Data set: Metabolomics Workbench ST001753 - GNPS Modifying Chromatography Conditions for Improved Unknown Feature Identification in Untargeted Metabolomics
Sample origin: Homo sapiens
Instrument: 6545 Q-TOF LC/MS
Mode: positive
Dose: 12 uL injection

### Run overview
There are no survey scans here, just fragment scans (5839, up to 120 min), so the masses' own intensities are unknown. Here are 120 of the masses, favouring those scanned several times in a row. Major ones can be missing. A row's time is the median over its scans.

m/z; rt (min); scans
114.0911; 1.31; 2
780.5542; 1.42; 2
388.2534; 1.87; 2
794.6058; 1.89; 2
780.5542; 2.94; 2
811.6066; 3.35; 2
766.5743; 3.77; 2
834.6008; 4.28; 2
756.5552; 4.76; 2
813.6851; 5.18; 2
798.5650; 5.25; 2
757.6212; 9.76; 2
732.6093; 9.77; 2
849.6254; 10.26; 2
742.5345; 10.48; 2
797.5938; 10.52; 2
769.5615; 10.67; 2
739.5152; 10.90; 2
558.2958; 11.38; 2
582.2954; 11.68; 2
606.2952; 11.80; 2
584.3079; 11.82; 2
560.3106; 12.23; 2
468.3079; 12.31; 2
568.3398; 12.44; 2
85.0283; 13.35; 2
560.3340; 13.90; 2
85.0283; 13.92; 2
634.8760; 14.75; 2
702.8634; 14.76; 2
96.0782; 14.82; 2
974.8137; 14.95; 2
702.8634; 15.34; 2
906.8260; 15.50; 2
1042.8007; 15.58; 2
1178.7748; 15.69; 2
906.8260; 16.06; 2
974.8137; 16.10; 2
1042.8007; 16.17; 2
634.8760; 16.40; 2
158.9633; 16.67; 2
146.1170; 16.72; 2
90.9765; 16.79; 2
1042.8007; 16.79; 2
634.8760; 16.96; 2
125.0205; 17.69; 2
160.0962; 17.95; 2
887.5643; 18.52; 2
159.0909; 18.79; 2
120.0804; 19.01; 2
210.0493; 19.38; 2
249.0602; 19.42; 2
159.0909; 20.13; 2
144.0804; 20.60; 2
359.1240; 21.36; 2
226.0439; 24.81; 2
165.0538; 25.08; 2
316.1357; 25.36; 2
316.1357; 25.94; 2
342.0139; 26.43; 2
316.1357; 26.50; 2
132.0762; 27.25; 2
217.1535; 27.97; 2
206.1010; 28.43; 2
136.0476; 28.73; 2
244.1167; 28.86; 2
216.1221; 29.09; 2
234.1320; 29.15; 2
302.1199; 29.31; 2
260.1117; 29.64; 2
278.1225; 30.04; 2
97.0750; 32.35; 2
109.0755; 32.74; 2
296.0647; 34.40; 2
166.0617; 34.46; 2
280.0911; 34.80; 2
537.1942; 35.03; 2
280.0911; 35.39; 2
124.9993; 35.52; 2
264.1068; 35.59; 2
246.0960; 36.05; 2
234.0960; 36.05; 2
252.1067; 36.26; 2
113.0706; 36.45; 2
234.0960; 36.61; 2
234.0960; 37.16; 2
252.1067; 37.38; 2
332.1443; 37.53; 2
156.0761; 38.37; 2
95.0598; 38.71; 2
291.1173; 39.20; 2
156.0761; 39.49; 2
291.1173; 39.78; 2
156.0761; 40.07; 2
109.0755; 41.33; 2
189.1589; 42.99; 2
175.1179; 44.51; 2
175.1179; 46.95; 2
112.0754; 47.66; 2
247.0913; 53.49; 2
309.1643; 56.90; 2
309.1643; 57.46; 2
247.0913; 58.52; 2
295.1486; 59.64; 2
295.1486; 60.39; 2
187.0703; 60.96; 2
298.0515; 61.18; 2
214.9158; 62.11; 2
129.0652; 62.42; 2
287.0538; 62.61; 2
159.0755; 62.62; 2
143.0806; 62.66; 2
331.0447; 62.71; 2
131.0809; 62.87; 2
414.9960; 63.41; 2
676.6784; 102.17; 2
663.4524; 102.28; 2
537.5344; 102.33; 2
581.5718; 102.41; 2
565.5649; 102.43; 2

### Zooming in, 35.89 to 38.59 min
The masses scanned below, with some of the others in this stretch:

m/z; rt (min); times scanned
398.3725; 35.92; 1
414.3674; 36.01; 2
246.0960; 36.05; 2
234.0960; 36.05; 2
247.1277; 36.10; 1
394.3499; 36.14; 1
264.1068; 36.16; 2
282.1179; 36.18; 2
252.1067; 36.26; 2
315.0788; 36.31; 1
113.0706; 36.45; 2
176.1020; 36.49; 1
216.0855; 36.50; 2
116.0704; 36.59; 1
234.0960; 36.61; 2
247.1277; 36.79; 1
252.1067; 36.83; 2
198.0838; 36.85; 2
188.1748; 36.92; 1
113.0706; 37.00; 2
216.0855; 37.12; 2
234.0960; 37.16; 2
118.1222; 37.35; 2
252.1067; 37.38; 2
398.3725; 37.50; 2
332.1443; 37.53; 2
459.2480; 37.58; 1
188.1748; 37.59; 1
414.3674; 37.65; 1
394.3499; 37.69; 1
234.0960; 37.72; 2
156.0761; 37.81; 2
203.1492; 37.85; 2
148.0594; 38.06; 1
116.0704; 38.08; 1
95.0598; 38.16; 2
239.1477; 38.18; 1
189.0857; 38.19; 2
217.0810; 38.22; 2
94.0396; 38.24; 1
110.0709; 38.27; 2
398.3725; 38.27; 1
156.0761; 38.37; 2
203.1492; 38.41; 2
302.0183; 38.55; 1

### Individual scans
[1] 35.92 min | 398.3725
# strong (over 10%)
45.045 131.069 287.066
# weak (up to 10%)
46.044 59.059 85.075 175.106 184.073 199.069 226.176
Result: Candidate ion formulas, none certain: C23H48N3O2+ 0.31. Fragments with one fitting formula: 59.059 C2H7N2+.

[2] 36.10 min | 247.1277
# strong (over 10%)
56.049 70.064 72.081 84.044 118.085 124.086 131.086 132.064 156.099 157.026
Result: Likely formula C10H18N2O5 ([M+H]+, ion C10H19N2O5+). Class: Carboxylic acids and derivatives.
Candidates for C10H18N2O5 [M+H]+, with the chance of each: 46% gamma-glutamylvaline, CC(C)C(NC(=O)CCC(N)C(=O)O)C(=O)O | 8% 2-amino-5-[[(1S)-1-carboxybutyl]amino]-5-oxopentanoic acid, CCCC(NC(=O)CCC(N)C(=O)O)C(=O)O | 4% H-glu-val-oh, CC(C)C(NC(=O)C(N)CCC(=O)O)C(=O)O | 42% other
Fragment ions: 56.049 C3H6N+ | 70.064 C4H8N+ | 72.081 C4H10N+ | 84.044 C4H6NO+ | 118.085 C5H12NO2+

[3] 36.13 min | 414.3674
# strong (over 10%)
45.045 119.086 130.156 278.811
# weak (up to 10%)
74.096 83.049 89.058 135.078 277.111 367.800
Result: Candidate ion formulas, none certain: C23H48N3O3+ 0.19. Fragments with one fitting formula: 119.086 C9H11+, 89.058 C4H9O2+, 74.096 C4H12N+.

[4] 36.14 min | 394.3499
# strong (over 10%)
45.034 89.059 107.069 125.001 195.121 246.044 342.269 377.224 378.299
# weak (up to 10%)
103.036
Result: Fragments with one fitting formula: 89.059 C4H9O2+, 45.034 C2H5O+. Possible markers: 89.059 (polyethylene glycol unit).

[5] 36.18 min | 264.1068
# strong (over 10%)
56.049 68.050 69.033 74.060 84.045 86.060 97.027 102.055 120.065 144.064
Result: The ion is C10H18NO7+.
Fragment ions: 56.049 C3H6N+ | 68.050 C4H6N+ | 69.033 C4H5O+ | 74.060 C3H8NO+ | 84.045 C4H6NO+ | 86.060 C4H8NO+ | 97.027 C5H5O2+ | 102.055 C4H8NO2+ | 120.065 C4H10NO3+

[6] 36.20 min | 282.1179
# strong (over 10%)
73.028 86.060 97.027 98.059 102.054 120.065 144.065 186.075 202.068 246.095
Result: Likely formula C10H19NO8 ([M+H]+, ion C10H20NO8+).
Candidates for C10H19NO8 [M+H]+, with the chance of each: 9% CC(O)C(NCC1(O)OCC(O)C(O)C1O)C(=O)O | 6% CC(O)C(NCC(=O)C(O)C(O)C(O)CO)C(=O)O | 6% CC(O)C(NC(C=O)C(O)C(O)C(O)CO)C(=O)O (in silico) | 4% N-(1-Deoxy-1-fructosyl)threonine, CC(O)C(NCC1(O)OC(CO)C(O)C1O)C(=O)O | 75% other
Fragment ions: 73.028 C3H5O2+ | 86.060 C4H8NO+ | 97.027 C5H5O2+ | 98.059 C5H8NO+ | 102.054 C4H8NO2+ | 120.065 C4H10NO3+ | 144.065 C6H10NO3+ | 186.075 C8H12NO4+

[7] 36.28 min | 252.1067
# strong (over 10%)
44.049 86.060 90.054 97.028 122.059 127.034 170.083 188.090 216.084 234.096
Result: Likely formula C9H17NO7 ([M+H]+, ion C9H18NO7+).
Candidates for C9H17NO7 [M+H]+, with the chance of each: 48% CC(NC(C=O)C(O)C(O)C(O)CO)C(=O)O | 11% N-(1-deoxy-fructopyranos-1-yl)-alanine betaine, CC(NCC1(O)OCC(O)C(O)C1O)C(=O)O | 3% N-(1-Deoxy-1-fructosyl)alanine, CC(NCC1(O)OC(CO)C(O)C1O)C(=O)O | 3% CC(NC1C(O)OC(CO)C(O)C1O)C(=O)O (in silico) | 3% CC(N)C(=O)OC1C(O)OC(CO)C(O)C1O | 32% other
Fragment ions: 44.049 C2H6N+ | 86.060 C4H8NO+ | 90.054 C3H8NO2+ | 97.028 C5H5O2+ | 122.059 C7H8NO+ | 188.090 C8H14NO4+ loss of CH2O2 + H2O | 234.096 C9H16NO6+ loss of H2O

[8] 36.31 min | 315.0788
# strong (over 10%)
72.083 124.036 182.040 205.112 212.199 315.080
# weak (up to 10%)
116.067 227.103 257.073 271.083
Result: Best ion formula, uncertain: C10H16N2NaO8+.

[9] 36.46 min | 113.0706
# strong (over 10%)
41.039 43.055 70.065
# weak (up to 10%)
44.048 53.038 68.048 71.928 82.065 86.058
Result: The ion is C5H9N2O+. May be an in-source fragment.
Fragment ions: 41.039 C3H5+ loss of C2H4N2O | 43.055 C3H7+ loss of C2H2N2O | 70.065 C4H8N+ loss of HNCO

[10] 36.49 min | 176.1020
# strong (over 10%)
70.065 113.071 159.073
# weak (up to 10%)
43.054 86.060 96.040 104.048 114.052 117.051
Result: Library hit: Citrulline; C6H13N3O3; [M+H]+; N=C(O)NCCCC(N)C(=O)O. Belongs to Carboxylic acids and derivatives.
Fragment ions: 43.054 C3H7+ | 70.065 C4H8N+ | 86.060 C4H8NO+ loss of C2H6N2O2 | 113.071 C5H9N2O+ loss of CH5NO2

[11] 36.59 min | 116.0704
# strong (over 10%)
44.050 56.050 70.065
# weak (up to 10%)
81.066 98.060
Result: [M+H]+ of C5H9NO2, probably Proline, O=C(O)C1CCCN1. Class: Carboxylic acids and derivatives.
Candidates for C5H9NO2 [M+H]+, with the chance of each: 72% Proline, O=C(O)C1CCCN1 | 7% 2-(prop-1-enylamino)acetic acid, CC=CNCC(=O)O | 21% other
Fragment ions: 44.050 C2H6N+ loss of C3H4O2 | 56.050 C3H6N+ loss of C2H4O2 | 70.065 C4H8N+ pyrrolinium (proline/pyrrolidine immonium) | 98.060 C5H8NO+ loss of H2O

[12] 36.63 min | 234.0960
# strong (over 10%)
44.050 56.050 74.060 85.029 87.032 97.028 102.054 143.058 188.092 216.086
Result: The ion is C9H16NO6+. Class: Carboxylic acids and derivatives.
Fragment ions: 44.050 C2H6N+ | 56.050 C3H6N+ | 74.060 C3H8NO+ | 85.029 C4H5O2+ | 97.028 C5H5O2+ | 102.054 C4H8NO2+ | 188.092 C8H14NO4+ loss of CH2O2 | 216.086 C9H14NO5+ loss of H2O

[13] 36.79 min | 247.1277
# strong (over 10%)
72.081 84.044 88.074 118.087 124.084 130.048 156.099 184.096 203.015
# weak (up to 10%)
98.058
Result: Likely formula C10H18N2O5 ([M+H]+, ion C10H19N2O5+). Class: Carboxylic acids and derivatives.
Candidates for C10H18N2O5 [M+H]+, with the chance of each: 61% gamma-glutamylvaline, CC(C)C(NC(=O)CCC(N)C(=O)O)C(=O)O | 4% 2-amino-5-[[(1S)-1-carboxybutyl]amino]-5-oxopentanoic acid, CCCC(NC(=O)CCC(N)C(=O)O)C(=O)O | 35% other
Fragment ions: 72.081 C4H10N+ | 84.044 C4H6NO+ | 118.087 C5H12NO2+ | 184.096 C9H14NO3+ loss of CH5NO2

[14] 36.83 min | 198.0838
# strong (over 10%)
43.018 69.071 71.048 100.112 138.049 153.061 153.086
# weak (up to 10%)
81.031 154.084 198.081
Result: Best ion formula, uncertain: C6H13N3NaO3+. This scan alone may not settle the call.
Fragment ions: 43.018 C2H3O+ | 69.071 C5H9+ | 81.031 C3H6NaO+

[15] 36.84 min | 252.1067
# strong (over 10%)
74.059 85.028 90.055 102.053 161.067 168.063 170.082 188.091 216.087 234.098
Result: Likely formula C9H17NO7 ([M+H]+, ion C9H18NO7+). Class: Carboxylic acids and derivatives.
Candidates for C9H17NO7 [M+H]+, with the chance of each: 16% N-(1-Deoxy-1-fructosyl)alanine, CC(NCC1(O)OC(CO)C(O)C1O)C(=O)O | 11% N-(1-deoxy-fructopyranos-1-yl)-alanine betaine, CC(NCC1(O)OCC(O)C(O)C1O)C(=O)O | 6% CC(NCC(=O)C(O)C(O)C(O)CO)C(=O)O | 4% CC(NC(C=O)C(O)C(O)C(O)CO)C(=O)O | 4% CC(NC1(CO)OCC(O)C(O)C1O)C(=O)O | 59% other
Fragment ions: 74.059 C3H8NO+ | 85.028 C4H5O2+ | 90.055 C3H8NO2+ | 170.082 C8H12NO3+ | 188.091 C8H14NO4+ loss of CH2O2 + H2O | 216.087 C9H14NO5+ loss of 2 H2O | 234.098 C9H16NO6+ loss of H2O

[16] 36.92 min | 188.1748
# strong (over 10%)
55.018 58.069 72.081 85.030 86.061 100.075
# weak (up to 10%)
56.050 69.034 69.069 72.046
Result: C9H21N3O, [M+H]+: N1-Acetylspermidine or an isomer (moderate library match). CC(=O)NCCCNCCCCN. Belongs to Carboximidic acids and derivatives.
Fragment ions: 72.081 C4H10N+ | 100.075 C5H10NO+ loss of C4H12N2

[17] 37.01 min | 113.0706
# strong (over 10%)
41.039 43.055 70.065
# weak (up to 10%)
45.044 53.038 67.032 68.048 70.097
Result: Likely formula C5H8N2O ([M+H]+, ion C5H9N2O+).
Fragment ions: 41.039 C3H5+ loss of C2H4N2O | 43.055 C3H7+ loss of C2H2N2O | 53.038 C4H5+ loss of CH4N2O | 70.065 C4H8N+ loss of HNCO

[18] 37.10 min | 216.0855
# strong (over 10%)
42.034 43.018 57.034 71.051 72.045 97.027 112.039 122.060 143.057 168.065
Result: Best ion formula, uncertain: C9H14NO5+.
Fragment ions: 42.034 C2H4N+ | 43.018 C2H3O+ | 57.034 C3H5O+ | 72.045 C3H6NO+ | 112.039 C5H6NO2+ | 122.060 C7H8NO+ loss of C2H6O4 | 168.065 C8H10NO3+ loss of CH4O2

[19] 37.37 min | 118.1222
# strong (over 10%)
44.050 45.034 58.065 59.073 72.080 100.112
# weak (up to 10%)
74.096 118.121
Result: The ion is C6H16NO+. Class: Organonitrogen compounds.
Fragment ions: 44.050 C2H6N+ loss of C4H10O | 45.034 C2H5O+ loss of C4H11N | 58.065 C3H8N+ loss of C3H8O | 72.080 C4H10N+ loss of C2H6O | 100.112 C6H14N+ loss of H2O | 118.121 precursor

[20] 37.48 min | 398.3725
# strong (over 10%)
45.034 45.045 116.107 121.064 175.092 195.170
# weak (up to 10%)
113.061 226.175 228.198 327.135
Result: Candidate ion formulas, none certain: C23H48N3O2+ 0.31. Fragments with one fitting formula: 45.034 C2H5O+.

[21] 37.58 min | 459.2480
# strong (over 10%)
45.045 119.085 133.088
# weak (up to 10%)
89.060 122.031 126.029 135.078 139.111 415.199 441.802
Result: Fragments with one fitting formula: 119.085 C9H11+, 89.060 C4H9O2+.

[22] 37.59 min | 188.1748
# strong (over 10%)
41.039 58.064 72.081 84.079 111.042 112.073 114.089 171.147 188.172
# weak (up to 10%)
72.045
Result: Tentatively N8-Acetylspermidine, CC(=O)NCCCCNCCCN or a related isomer (C9H21N3O, [M+H]+). This scan alone may not settle the call.
Candidates for C9H21N3O [M+H]+, with the chance of each: 8% N8-Acetylspermidine, CC(=O)NCCCCNCCCN | 4% N1-Acetylspermidine, CC(=O)NCCCNCCCCN | 88% other
Fragment ions: 41.039 C3H5+ | 58.064 C3H8N+ | 72.081 C4H10N+

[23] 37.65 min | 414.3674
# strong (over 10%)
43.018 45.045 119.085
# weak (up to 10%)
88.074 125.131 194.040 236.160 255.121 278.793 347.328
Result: Candidate ion formulas, none certain: C23H48N3O3+ 0.36. Fragments with one fitting formula: 119.085 C9H11+, 43.018 C2H3O+.

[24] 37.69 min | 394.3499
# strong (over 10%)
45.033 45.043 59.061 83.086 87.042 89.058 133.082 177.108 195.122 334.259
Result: Best ion formula, uncertain: C21H48NO5+. The call may need more than this one scan. Some main peaks are unassigned, so the spectrum may be mixed.

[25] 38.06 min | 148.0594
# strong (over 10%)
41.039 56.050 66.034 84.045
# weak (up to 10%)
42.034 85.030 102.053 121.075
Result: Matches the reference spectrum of glutamic acid. Formula C5H9NO4, ion [M+H]+, structure NC(CCC(=O)O)C(=O)O. (Carboxylic acids and derivatives).
Fragment ions: 41.039 C3H5+ | 56.050 C3H6N+ loss of C2H4O4 | 84.045 C4H6NO+ loss of CH2O2 + H2O

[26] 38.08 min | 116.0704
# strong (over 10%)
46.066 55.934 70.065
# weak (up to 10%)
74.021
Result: Likely formula C5H9NO2 ([M+H]+, ion C5H10NO2+). Class: Carboxylic acids and derivatives.
Candidates for C5H9NO2 [M+H]+, with the chance of each: 36% Proline, O=C(O)C1CCCN1 | 6% Allylglycine, C=CCC(N)C(=O)O | 58% other
Fragment ions: 46.066 C2H8N+ loss of C3H2O2 | 70.065 C4H8N+ loss of CH2O2

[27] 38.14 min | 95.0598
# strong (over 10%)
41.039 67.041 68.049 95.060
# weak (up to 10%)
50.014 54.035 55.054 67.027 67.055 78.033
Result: Likely formula C5H6N2 ([M+H]+, ion C5H7N2+).
Fragment ions: 41.039 C3H5+ loss of C2H2N2 | 54.035 C3H4N+ loss of C2H3N | 68.049 C4H6N+ loss of HCN | 78.033 C5H4N+ loss of NH3 | 95.060 precursor

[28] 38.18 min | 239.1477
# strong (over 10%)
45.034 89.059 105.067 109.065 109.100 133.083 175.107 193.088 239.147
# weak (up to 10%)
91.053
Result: [M+H]+ of C10H22O6, probably pentaethylene glycol, OCCOCCOCCOCCOCCO. Class: Organooxygen compounds. This scan alone may not settle the call.
Candidates for C10H22O6 [M+H]+, with the chance of each: 71% pentaethylene glycol, OCCOCCOCCOCCOCCO | 29% other
Fragment ions: 45.034 C2H5O+ | 89.059 C4H9O2+ from *CCOCCO | 109.065 C7H9O+ | 109.100 C8H13+ | 239.147 precursor

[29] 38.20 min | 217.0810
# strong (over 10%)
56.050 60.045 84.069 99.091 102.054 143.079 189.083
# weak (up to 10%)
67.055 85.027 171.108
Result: Likely formula C8H12N2O5 ([M+H]+, ion C8H13N2O5+). Class: Carboxylic acids and derivatives.
Candidates, with the chance of each: 39% 2-[4-(carboxymethyl)-3-oxopiperazin-1-yl]acetic acid, O=C(O)CN1CCN(CC(=O)O)C(=O)C1 as [M+H]+ | 10% Ethylenediaminetriacetic acid, O=C(O)CNCCN(CC(=O)O)CC(=O)O as [M+H-H2O]+ | 51% other
Fragment ions: 56.050 C3H6N+ | 60.045 C2H6NO+ | 67.055 C5H7+ | 99.091 C5H11N2+ | 102.054 C4H8NO2+

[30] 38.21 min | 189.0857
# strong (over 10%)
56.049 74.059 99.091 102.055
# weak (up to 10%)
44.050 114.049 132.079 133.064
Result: Likely formula C7H12N2O4 ([M+H]+, ion C7H13N2O4+). Class: Carboxylic acids and derivatives.
Fragment ions: 44.050 C2H6N+ | 56.049 C3H6N+ | 74.059 C3H8NO+ | 99.091 C5H11N2+ loss of C2H2O4 | 102.055 C4H8NO2+ loss of C3H5NO2

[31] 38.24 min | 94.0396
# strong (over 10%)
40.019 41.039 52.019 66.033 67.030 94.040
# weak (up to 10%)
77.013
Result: Likely formula C4H3N3 ([M+H]+, ion C4H4N3+).

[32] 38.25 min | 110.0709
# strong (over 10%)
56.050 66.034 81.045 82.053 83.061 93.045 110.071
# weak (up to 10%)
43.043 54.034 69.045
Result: Likely formula C5H7N3 ([M+H]+, ion C5H8N3+).
Candidates for C5H7N3 [M+H]+, with the chance of each: 7% 2-(1H-imidazol-5-yl)ethenamine, NC=Cc1cnc[nH]1 | 4% 3,4-diaminopyridine, N=c1cc[nH]cc1N | 89% other
Fragment ions: 56.050 C3H6N+ loss of C2H2N2 | 66.034 C4H4N+ loss of CH4N2 | 81.045 C4H5N2+ loss of CH3N | 83.061 C4H7N2+ loss of HCN | 93.045 C5H5N2+ loss of NH3 | 110.071 precursor

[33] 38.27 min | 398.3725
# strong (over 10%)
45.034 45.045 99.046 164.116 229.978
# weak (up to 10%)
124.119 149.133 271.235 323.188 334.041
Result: Candidate ion formulas, none certain: C23H48N3O2+ 0.13. Fragments with one fitting formula: 149.133 C11H17+, 45.034 C2H5O+.

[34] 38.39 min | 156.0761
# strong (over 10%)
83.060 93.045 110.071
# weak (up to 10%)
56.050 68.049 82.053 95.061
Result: [M+H]+, C6H9N3O2, NC(Cc1cnc[nH]1)C(=O)O, histidine [level 2]. Compound class: Organic acids and derivatives > Carboxylic acids and derivatives.
Fragment ions: 56.050 C3H6N+ | 68.049 C4H6N+ loss of C2H4N2O2 | 83.060 C4H7N2+ from *Cc1cnc[nH]1 | 93.045 C5H5N2+ loss of CH5NO2 | 95.061 C5H7N2+ loss of CH3NO2 | 110.071 C5H8N3+ histidine immonium

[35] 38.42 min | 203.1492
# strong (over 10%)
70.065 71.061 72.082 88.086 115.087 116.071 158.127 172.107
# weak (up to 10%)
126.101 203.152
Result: Neutral formula C8H18N4O2 ([M+H]+); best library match Symmetric dimethylarginine, SMILES CN=C(NC)NCCCC(N)C(=O)O. Class: Organic acids and derivatives > Carboxylic acids and derivatives.
Fragment ions: 70.065 C4H8N+ | 71.061 C3H7N2+ | 72.082 C4H10N+ | 88.086 C3H10N3+ | 115.087 C5H11N2O+ loss of C3H8N2O | 116.071 C5H10NO2+ from *CCCC(N)C(=O)O | 172.107 C7H14N3O2+ loss of CH5N | 203.152 precursor

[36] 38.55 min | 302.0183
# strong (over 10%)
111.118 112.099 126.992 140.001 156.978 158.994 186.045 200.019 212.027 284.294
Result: No confident match or formula.

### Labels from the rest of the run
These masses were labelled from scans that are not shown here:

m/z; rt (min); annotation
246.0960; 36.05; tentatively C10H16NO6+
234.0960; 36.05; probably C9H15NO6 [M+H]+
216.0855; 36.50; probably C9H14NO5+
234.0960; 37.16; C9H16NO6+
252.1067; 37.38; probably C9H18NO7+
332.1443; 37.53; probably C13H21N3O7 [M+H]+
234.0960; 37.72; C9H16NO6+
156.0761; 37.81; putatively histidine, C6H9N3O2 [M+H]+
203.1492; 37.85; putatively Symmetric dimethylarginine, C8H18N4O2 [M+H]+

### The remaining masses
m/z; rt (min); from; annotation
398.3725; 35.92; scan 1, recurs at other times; unassigned (perhaps background, or a peak's tail)
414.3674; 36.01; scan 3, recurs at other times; unassigned (perhaps background, or a peak's tail)
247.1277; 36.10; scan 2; probably C10H18N2O5 [M+H]+
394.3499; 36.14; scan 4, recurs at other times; unassigned (perhaps background, or a peak's tail)
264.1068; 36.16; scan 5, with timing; probably [M+H-H2O]+ of the molecule that gives 282.1179 (C10H19NO8)
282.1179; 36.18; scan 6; probably C10H19NO8 [M+H]+
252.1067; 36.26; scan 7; probably C9H17NO7 [M+H]+
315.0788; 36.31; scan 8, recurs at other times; tentatively C10H16N2NaO8+ (perhaps background, or a peak's tail)
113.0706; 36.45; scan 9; C5H9N2O+
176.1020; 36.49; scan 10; putatively Citrulline, C6H13N3O3 [M+H]+
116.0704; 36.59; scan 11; likely Proline, C5H9NO2 [M+H]+
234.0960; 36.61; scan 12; C9H16NO6+
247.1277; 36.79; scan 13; probably C10H18N2O5 [M+H]+
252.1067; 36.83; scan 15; probably C9H17NO7 [M+H]+
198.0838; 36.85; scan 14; tentatively C6H13N3NaO3+
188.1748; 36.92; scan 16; tentatively N1-Acetylspermidine or an isomer, C9H21N3O [M+H]+
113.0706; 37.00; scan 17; probably C5H8N2O [M+H]+
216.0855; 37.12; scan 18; tentatively C9H14NO5+
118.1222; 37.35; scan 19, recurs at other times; C6H16NO+ (perhaps background, or a peak's tail)
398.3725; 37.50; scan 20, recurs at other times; unassigned (perhaps background, or a peak's tail)
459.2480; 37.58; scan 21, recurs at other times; unassigned (perhaps background, or a peak's tail)
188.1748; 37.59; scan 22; tentatively N8-Acetylspermidine or an isomer, C9H21N3O [M+H]+
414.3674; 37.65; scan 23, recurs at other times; unassigned (perhaps background, or a peak's tail)
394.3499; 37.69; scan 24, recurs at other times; tentatively C21H48NO5+ (the spectrum may be mixed) (perhaps background, or a peak's tail)
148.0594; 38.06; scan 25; putatively glutamic acid, C5H9NO4 [M+H]+
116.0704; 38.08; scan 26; probably C5H9NO2 [M+H]+
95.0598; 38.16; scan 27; probably C5H6N2 [M+H]+
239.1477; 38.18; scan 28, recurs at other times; likely pentaethylene glycol, C10H22O6 [M+H]+, usually a lab contaminant (perhaps background, or a peak's tail)
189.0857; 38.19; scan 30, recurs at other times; probably C7H12N2O4 [M+H]+ (perhaps background, or a peak's tail)
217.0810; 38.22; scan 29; probably C8H12N2O5 [M+H]+
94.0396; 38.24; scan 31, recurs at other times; probably C4H3N3 [M+H]+ (perhaps background, or a peak's tail)
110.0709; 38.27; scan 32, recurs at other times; probably C5H7N3 [M+H]+ (perhaps background, or a peak's tail)
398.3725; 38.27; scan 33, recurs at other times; unassigned (perhaps background, or a peak's tail)
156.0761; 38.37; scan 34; putatively histidine, C6H9N3O2 [M+H]+
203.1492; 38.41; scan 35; putatively Symmetric dimethylarginine, C8H18N4O2 [M+H]+
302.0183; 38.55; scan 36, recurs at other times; unassigned (perhaps background, or a peak's tail)

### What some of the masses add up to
- At 36.18 min, 2 masses probably come from one molecule, C10H19NO8: 282.1179 [M+H]+ and 264.1068 [M+H-H2O]+.